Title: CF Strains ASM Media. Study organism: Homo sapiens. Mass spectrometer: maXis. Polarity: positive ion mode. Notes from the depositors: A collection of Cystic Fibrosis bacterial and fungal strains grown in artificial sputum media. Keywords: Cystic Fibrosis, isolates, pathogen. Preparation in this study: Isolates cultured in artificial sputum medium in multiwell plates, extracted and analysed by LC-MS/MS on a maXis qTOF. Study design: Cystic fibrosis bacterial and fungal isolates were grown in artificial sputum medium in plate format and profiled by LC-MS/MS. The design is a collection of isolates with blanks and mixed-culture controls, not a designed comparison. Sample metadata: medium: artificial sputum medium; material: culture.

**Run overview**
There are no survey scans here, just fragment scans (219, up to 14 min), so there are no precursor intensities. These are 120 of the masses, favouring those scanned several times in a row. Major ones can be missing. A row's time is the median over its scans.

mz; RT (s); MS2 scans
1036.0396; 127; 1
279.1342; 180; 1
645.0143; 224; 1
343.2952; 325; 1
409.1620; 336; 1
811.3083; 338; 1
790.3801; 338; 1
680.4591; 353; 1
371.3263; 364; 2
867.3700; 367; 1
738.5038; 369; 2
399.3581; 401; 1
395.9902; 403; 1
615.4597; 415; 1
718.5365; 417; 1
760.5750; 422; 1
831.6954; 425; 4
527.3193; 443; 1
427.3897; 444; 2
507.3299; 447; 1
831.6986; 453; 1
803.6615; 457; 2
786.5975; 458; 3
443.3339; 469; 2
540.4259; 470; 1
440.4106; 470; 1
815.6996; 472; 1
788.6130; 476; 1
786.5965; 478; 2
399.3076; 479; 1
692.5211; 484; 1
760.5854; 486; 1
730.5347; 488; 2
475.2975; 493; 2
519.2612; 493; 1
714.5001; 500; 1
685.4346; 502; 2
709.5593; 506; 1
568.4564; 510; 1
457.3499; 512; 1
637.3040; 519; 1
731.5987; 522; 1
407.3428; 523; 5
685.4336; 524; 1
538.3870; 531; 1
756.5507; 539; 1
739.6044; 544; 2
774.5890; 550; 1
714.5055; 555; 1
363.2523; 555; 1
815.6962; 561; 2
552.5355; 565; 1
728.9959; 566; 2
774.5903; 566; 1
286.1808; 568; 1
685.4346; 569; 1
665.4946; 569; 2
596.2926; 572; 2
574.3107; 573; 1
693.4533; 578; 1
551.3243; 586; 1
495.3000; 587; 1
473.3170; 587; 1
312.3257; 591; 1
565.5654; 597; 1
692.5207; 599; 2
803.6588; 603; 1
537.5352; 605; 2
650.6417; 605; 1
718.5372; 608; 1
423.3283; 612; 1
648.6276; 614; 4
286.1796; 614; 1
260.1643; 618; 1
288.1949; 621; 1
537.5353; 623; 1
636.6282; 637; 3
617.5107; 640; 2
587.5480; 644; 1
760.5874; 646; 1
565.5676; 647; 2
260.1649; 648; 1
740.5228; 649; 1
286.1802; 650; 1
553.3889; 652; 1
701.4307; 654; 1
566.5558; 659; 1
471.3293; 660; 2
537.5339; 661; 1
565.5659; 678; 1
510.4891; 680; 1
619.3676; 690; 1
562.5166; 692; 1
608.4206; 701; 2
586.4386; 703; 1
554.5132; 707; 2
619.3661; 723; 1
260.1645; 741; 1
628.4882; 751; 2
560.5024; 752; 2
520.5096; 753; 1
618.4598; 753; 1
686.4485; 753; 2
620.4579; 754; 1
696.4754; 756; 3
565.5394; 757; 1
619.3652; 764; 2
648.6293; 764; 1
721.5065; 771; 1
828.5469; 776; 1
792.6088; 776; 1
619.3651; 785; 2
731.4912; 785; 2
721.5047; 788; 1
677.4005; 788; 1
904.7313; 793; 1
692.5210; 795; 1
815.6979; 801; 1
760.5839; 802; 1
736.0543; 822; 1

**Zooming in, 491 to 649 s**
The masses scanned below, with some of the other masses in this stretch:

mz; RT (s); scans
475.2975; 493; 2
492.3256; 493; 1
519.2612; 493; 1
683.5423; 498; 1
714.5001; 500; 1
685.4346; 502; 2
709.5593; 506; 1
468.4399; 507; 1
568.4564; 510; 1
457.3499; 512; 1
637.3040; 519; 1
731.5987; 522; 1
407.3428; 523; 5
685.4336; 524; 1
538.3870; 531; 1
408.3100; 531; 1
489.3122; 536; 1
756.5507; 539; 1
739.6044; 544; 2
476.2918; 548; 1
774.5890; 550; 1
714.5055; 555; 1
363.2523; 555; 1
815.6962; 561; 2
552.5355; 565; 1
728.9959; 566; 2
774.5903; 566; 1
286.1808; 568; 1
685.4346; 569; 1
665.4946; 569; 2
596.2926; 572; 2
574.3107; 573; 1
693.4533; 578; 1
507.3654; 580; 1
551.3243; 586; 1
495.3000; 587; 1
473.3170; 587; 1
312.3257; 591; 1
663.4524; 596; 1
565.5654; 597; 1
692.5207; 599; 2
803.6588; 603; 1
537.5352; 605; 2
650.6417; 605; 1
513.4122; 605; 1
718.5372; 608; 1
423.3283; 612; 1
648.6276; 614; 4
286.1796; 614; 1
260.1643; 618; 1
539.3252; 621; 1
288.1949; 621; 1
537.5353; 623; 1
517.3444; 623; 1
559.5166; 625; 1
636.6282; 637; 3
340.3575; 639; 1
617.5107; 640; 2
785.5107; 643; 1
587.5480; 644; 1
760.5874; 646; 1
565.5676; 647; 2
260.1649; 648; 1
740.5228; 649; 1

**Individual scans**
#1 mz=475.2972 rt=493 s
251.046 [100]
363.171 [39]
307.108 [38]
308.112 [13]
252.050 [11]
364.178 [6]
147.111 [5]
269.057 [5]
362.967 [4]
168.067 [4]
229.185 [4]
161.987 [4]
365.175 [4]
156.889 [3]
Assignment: Tentatively bis(2,4-ditert-butylphenyl) hydrogen phosphate, CC(C)(C)c1ccc(OP(=O)(O)Oc2ccc(C(C)(C)C)cc2C(C)(C)C)c(C(C)(C)C)c1 (C28H43O4P, [M+H]+). Confidence 0.67. Class: Organic phosphoric acids and derivatives.
Structure candidates for C28H43O4P [M+H]+, most likely first:
bis(2,4-ditert-butylphenyl) hydrogen phosphate, CC(C)(C)c1ccc(OP(=O)(O)Oc2ccc(C(C)(C)C)cc2C(C)(C)C)c(C(C)(C)C)c1 0.67
not listed 0.33

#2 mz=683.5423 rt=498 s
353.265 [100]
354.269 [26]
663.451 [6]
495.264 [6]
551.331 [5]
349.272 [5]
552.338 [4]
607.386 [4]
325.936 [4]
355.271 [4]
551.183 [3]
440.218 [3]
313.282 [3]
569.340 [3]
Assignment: Composition C38H76NaO8+; not identified further. A better scan would help confirm this. Confidence 0.91.

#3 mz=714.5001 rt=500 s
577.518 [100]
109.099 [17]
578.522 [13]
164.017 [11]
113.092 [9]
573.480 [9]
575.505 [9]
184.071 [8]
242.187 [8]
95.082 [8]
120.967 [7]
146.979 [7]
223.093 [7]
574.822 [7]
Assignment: Tentative composition C37H74NNaO8P+. Another ion of the same compound would help confirm this. Confidence 0.60.

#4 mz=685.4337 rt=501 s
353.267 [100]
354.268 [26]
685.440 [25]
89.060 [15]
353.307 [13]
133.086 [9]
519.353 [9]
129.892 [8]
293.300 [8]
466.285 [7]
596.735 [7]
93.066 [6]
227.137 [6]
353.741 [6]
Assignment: Tentative composition C42H63NaO4P+. Another ion of the same compound would help confirm this.

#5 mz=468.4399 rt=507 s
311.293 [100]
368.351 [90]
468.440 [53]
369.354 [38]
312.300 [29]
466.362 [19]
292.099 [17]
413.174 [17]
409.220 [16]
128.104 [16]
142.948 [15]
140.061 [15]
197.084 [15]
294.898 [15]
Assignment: Tentative composition C29H58NO3+.

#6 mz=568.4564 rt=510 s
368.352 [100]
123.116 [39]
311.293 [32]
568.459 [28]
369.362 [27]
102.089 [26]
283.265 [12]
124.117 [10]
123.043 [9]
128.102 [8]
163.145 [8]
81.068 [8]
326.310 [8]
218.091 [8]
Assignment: Tentative composition C33H62NO6+. Confidence 0.60.

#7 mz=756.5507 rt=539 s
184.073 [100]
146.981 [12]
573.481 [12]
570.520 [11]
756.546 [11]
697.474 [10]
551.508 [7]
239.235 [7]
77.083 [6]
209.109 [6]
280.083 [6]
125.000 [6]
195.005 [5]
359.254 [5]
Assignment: Neutral losses: C3H9N to 697.474. Likely formula C42H78NO8P ([M+H]+, ion C42H79NO8P+). Confidence 0.84. Class: Glycerophospholipids.

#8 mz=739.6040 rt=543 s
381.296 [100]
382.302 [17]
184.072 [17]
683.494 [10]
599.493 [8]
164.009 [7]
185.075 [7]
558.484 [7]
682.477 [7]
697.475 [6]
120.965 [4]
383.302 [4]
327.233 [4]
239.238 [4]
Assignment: Composition C42H84NaO8+; not identified further. A better scan would help confirm this. Confidence 0.94.

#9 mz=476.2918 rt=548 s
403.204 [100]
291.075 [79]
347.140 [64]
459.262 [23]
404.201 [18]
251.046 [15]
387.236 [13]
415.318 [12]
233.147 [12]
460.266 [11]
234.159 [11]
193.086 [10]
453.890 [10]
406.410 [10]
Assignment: Tentative composition C29H38N3O3+. Confidence 0.60.

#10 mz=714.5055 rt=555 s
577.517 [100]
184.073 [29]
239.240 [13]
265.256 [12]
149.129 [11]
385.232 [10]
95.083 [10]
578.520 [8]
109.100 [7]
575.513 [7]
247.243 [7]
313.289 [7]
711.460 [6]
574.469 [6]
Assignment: Likely formula C39H72NO8P ([M+H]+, ion C39H73NO8P+). Confidence 0.77. Class: Glycerophospholipids.

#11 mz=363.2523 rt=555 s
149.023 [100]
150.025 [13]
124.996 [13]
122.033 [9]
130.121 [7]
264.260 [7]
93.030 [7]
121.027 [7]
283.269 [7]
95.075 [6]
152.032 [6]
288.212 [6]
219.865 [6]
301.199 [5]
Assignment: [M+H]+ of C22H34O4; a weak lead is Diheptyl phthalate, CCCCCCCOC(=O)c1ccccc1C(=O)OCCCCCCC or something close to it. Confidence 0.63. Class: Benzene and substituted derivatives.
Structure candidates for C22H34O4 [M+H]+, most likely first:
Diheptyl phthalate, CCCCCCCOC(=O)c1ccccc1C(=O)OCCCCCCC 0.34
Diisoheptyl phthalate, CC(C)CCCCOC(=O)c1ccccc1C(=O)OCCCCC(C)C 0.04
2-O-heptan-4-yl 1-O-heptyl benzene-1,2-dicarboxylate, CCCCCCCOC(=O)c1ccccc1C(=O)OC(CCC)CCC 0.03
2-tetradecoxycarbonylbenzoic acid, CCCCCCCCCCCCCCOC(=O)c1ccccc1C(=O)O 0.03
not listed 0.56

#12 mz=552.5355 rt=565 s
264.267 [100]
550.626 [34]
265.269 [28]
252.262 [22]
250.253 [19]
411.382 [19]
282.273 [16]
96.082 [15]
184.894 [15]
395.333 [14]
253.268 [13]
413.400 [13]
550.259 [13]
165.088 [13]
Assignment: Tentatively the lipid Cer 35:1;O2 (C35H69NO3, [M+H]+). Much of the strong signal is not assigned to this ion.

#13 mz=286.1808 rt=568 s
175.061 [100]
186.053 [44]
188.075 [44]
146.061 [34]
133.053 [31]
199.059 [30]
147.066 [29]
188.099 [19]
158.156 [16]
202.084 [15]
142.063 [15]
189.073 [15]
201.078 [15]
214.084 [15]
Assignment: Likely formula C18H23NO2 ([M+H]+, ion C18H24NO2+). Much of the strong signal is not assigned to this ion.

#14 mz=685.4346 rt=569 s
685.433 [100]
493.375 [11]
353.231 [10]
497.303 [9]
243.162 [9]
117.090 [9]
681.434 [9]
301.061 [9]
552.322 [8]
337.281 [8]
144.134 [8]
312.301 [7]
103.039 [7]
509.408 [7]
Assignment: Tentative composition C42H63NaO4P+. Another ion of the same compound would help confirm this.

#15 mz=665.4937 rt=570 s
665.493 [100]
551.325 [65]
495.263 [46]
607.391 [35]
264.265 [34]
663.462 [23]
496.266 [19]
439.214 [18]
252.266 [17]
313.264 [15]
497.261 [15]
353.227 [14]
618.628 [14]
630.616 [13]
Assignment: Tentative composition C35H71NO8P+. The selected precursor is its M+1 isotope peak.

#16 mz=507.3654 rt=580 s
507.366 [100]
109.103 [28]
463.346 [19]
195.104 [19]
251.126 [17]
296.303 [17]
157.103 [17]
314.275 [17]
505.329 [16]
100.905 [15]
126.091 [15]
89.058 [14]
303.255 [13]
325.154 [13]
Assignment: Tentative composition C28H52NaO6+. This spectrum alone may not be enough to confirm it. Much of the strong signal is not assigned to this ion.

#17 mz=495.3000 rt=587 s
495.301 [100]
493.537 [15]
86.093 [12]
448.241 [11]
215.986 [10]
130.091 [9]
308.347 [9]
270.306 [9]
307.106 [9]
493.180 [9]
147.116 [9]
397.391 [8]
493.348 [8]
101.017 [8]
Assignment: Composition C29H45NaO3P+; not identified further. Another ion of the same compound would help confirm this.

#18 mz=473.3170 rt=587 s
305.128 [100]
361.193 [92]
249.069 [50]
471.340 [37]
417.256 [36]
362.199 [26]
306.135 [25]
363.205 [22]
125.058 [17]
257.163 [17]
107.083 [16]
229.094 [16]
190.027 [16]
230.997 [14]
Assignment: Neutral losses: C4H8 to 417.256. Composition C29H46O3P+; not identified further. A better scan would help confirm this.

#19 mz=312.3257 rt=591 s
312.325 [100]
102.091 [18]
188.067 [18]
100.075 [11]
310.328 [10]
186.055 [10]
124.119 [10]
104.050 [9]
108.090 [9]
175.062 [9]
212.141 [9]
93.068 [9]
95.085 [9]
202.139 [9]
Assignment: Tentative composition C20H42NO+. A better scan would help confirm this.

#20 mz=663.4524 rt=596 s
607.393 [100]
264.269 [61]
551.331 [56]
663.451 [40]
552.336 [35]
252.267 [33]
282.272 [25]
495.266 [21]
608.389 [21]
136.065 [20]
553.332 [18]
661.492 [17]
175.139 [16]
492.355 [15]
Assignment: Neutral losses: C4H8 to 607.393. [M+H]+ of C42H63O4P; a weak lead is Tris(2,4-di-tert-butylphenyl)phosphate, CC(C)(C)c1ccc(OP(=O)(Oc2ccc(C(C)(C)C)cc2C(C)(C)C)Oc2ccc(C(C)(C)C)cc2C(C)(C)C)c(C(C)(C)C)c1 or something close to it.

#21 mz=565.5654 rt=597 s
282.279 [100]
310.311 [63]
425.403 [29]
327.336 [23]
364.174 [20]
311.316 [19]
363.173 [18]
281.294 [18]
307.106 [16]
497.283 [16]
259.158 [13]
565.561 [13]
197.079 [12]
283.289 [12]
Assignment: [M+H]+ of C36H72N2O2; a weak lead is N-[2-(hexadecanoylamino)ethyl]octadecanamide, CCCCCCCCCCCCCCCCCC(=O)NCCNC(=O)CCCCCCCCCCCCCCC or something close to it. A better scan would help confirm this. Confidence 0.67.

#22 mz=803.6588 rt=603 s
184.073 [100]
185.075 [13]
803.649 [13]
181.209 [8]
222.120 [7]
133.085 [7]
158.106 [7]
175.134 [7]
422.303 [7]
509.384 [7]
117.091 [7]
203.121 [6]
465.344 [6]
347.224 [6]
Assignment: Tentative composition C45H92N2O7P+. A better scan would help confirm this. Confidence 0.78.

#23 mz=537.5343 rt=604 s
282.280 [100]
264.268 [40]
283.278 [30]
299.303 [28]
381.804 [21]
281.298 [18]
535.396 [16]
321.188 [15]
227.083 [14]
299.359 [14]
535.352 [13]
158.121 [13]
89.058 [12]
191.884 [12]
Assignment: Tentative composition C34H69N2O2+. A better scan would help confirm this.

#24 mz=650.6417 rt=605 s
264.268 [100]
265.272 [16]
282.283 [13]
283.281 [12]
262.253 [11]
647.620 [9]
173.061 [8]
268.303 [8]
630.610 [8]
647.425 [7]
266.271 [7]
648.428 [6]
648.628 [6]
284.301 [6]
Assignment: Probably Cer 42:1;O2, C42H83NO3, as [M+H]+. Confidence 0.75.

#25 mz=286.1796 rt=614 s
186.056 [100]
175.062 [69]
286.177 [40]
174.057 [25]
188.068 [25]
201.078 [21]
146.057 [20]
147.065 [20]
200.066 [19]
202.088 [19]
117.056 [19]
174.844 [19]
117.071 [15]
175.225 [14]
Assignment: Tentative composition C18H24NO2+. Much of the strong signal is not assigned to this ion.

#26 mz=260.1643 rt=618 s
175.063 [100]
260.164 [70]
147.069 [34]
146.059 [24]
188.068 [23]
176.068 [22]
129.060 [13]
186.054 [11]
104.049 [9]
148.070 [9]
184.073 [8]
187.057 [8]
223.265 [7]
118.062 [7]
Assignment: [M+H]+ of C16H21NO2; a weak lead is 2-heptyl-3-hydroxy-4(1H)-Quinolone, CCCCCCCc1nc2ccccc2c(O)c1O or something close to it. Confidence 0.65. Class: Quinolines and derivatives.
Structure candidates for C16H21NO2 [M+H]+, most likely first:
2-heptyl-3-hydroxy-4(1H)-Quinolone, CCCCCCCc1nc2ccccc2c(O)c1O 0.31
not listed 0.69

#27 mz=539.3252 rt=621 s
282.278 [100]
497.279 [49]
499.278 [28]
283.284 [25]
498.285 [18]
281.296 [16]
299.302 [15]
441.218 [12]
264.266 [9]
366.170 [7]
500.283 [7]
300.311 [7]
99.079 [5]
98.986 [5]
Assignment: Neutral losses: C3H6 to 497.279. Tentative composition C31H49NaO4P+. Another ion of the same compound would help confirm this. Much of the strong signal is not assigned to this ion.

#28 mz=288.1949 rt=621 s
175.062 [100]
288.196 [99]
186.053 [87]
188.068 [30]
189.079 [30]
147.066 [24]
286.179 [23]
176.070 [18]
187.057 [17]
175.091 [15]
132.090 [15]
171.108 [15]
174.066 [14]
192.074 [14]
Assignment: Tentative composition C18H26NO2+.

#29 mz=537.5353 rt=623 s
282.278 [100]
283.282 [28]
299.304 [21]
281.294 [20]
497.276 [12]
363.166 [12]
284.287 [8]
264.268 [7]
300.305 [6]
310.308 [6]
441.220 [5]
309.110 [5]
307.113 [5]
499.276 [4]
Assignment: [M+H]+ of C34H68N2O2; a weak lead is N-[2-(hexadecanoylamino)ethyl]hexadecanamide, CCCCCCCCCCCCCCCC(=O)NCCNC(=O)CCCCCCCCCCCCCCC or something close to it. A better scan would help confirm this. Confidence 0.56.

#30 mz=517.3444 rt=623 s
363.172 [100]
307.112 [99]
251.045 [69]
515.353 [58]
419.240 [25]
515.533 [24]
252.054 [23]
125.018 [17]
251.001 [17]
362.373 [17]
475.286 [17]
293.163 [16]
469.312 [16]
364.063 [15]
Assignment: Composition C31H50O4P+; not identified further. A better scan would help confirm this.

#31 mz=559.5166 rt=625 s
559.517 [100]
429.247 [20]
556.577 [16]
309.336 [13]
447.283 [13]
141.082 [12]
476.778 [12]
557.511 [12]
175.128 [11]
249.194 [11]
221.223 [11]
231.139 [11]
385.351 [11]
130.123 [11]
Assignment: Comes out with scan 29, and together they fit one molecule, C34H68N2O2, as [M+H]+ there and [M+Na]+ here. So this ion is probably C34H68N2NaO2+.

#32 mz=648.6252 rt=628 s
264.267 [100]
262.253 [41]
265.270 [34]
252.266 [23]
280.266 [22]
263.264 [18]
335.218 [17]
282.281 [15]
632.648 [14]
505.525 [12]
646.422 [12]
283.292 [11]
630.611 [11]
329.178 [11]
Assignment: Neutral losses: H2O to 630.611. Probably Cer 42:2;O2, C42H81NO3, as [M+H]+. Confidence 0.75.

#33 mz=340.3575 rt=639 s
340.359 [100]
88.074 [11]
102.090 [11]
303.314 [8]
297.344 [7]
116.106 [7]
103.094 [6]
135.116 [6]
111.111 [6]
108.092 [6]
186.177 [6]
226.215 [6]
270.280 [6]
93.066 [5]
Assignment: Likely formula C22H45NO ([M+H]+, ion C22H46NO+).

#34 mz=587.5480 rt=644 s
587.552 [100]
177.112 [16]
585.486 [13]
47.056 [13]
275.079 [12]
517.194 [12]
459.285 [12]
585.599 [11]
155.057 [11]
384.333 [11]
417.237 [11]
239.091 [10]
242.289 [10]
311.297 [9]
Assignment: Tentative composition C36H72N2NaO2+. Another ion of the same compound would help confirm this.

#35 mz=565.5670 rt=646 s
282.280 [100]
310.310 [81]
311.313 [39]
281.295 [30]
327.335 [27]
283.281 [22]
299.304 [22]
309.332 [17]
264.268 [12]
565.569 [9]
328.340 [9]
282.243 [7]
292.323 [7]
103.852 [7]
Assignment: [M+H]+ of C36H72N2O2; a weak lead is N-[2-(hexadecanoylamino)ethyl]octadecanamide, CCCCCCCCCCCCCCCCCC(=O)NCCNC(=O)CCCCCCCCCCCCCCC or something close to it. A better scan would help confirm this. Confidence 0.69.

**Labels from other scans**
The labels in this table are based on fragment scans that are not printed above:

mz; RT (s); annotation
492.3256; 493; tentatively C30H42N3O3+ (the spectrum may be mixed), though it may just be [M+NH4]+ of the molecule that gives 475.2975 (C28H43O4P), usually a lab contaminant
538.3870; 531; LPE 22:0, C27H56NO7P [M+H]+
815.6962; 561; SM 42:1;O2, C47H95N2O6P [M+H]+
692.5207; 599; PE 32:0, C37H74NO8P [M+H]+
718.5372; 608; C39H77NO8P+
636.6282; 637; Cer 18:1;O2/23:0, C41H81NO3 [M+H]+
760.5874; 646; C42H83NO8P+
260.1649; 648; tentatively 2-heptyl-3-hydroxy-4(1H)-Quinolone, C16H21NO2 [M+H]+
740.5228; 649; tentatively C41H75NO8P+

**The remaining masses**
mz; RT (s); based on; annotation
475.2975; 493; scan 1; tentatively bis(2,4-ditert-butylphenyl) hydrogen phosphate, C28H43O4P [M+H]+, usually a lab contaminant
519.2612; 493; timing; probably [M+2Na-H]+ of the molecule that gives 475.2975 (C28H43O4P), usually a lab contaminant
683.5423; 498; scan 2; probably C38H76NaO8+
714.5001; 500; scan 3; tentatively C37H74NNaO8P+
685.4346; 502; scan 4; tentatively C42H63NaO4P+
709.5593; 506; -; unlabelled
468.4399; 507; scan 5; tentatively C29H58NO3+
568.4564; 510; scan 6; tentatively C33H62NO6+
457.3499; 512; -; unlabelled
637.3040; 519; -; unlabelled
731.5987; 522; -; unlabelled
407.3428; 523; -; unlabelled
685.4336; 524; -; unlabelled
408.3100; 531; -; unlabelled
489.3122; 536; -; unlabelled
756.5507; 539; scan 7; probably C42H78NO8P [M+H]+
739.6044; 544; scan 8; probably C42H84NaO8+
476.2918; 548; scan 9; tentatively C29H38N3O3+
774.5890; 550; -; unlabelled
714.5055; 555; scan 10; probably C39H72NO8P [M+H]+
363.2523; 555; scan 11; tentatively Diheptyl phthalate or an isomer, C22H34O4 [M+H]+, usually a lab contaminant
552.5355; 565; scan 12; tentatively Cer 35:1;O2, C35H69NO3 [M+H]+ (the spectrum may be mixed)
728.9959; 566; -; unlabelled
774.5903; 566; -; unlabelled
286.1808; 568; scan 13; probably C18H23NO2 [M+H]+ (the spectrum may be mixed)
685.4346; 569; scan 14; tentatively C42H63NaO4P+
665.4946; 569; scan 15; perhaps an isotope peak of C35H71NO8P+
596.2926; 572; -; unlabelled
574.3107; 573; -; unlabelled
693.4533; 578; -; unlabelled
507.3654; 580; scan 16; tentatively C28H52NaO6+ (the spectrum may be mixed)
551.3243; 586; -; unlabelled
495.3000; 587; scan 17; probably C29H45NaO3P+
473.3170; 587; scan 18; probably C29H46O3P+
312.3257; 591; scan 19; tentatively C20H42NO+
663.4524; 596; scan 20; tentatively Tris(2,4-di-tert-butylphenyl)phosphate or an isomer, C42H63O4P [M+H]+, usually a lab contaminant
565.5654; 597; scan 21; tentatively N-[2-(hexadecanoylamino)ethyl]octadecanamide or an isomer, C36H72N2O2 [M+H]+, usually a lab contaminant
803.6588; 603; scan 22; tentatively C45H92N2O7P+
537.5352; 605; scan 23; tentatively C34H69N2O2+
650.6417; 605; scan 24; likely Cer 42:1;O2, C42H83NO3 [M+H]+
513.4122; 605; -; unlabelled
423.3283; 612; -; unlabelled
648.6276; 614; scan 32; likely Cer 42:2;O2, C42H81NO3 [M+H]+
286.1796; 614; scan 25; tentatively C18H24NO2+ (the spectrum may be mixed)
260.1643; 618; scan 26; tentatively 2-heptyl-3-hydroxy-4(1H)-Quinolone or an isomer, C16H21NO2 [M+H]+
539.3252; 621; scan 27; tentatively C31H49NaO4P+ (the spectrum may be mixed)
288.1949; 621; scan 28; tentatively C18H26NO2+
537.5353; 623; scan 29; tentatively N-[2-(hexadecanoylamino)ethyl]hexadecanamide or an isomer, C34H68N2O2 [M+H]+, usually a lab contaminant
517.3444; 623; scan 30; probably C31H50O4P+
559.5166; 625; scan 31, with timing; probably [M+Na]+ of the molecule that gives 537.5353 (tentatively N-[2-(hexadecanoylamino)ethyl]hexadecanamide or an isomer), usually a lab contaminant
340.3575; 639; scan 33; probably C22H45NO [M+H]+
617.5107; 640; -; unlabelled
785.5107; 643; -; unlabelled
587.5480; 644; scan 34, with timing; probably [M+Na]+ of the molecule that gives 565.5676 (tentatively N-[2-(hexadecanoylamino)ethyl]octadecanamide or an isomer), usually a lab contaminant
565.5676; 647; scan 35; tentatively N-[2-(hexadecanoylamino)ethyl]octadecanamide or an isomer, C36H72N2O2 [M+H]+, usually a lab contaminant

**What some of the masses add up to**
- At 493 s, 2 masses probably come from one molecule, tentatively bis(2,4-ditert-butylphenyl) hydrogen phosphate (C28H43O4P), usually a lab contaminant: 475.2975 [M+H]+ and 519.2612 [M+2Na-H]+.
- At 623 s, 2 masses probably come from one molecule, tentatively N-[2-(hexadecanoylamino)ethyl]hexadecanamide or an isomer (C34H68N2O2), usually a lab contaminant: 537.5353 [M+H]+ and 559.5166 [M+Na]+.
- At 647 s, 2 masses probably come from one molecule, tentatively N-[2-(hexadecanoylamino)ethyl]octadecanamide or an isomer (C36H72N2O2), usually a lab contaminant: 565.5676 [M+H]+ and 587.5480 [M+Na]+.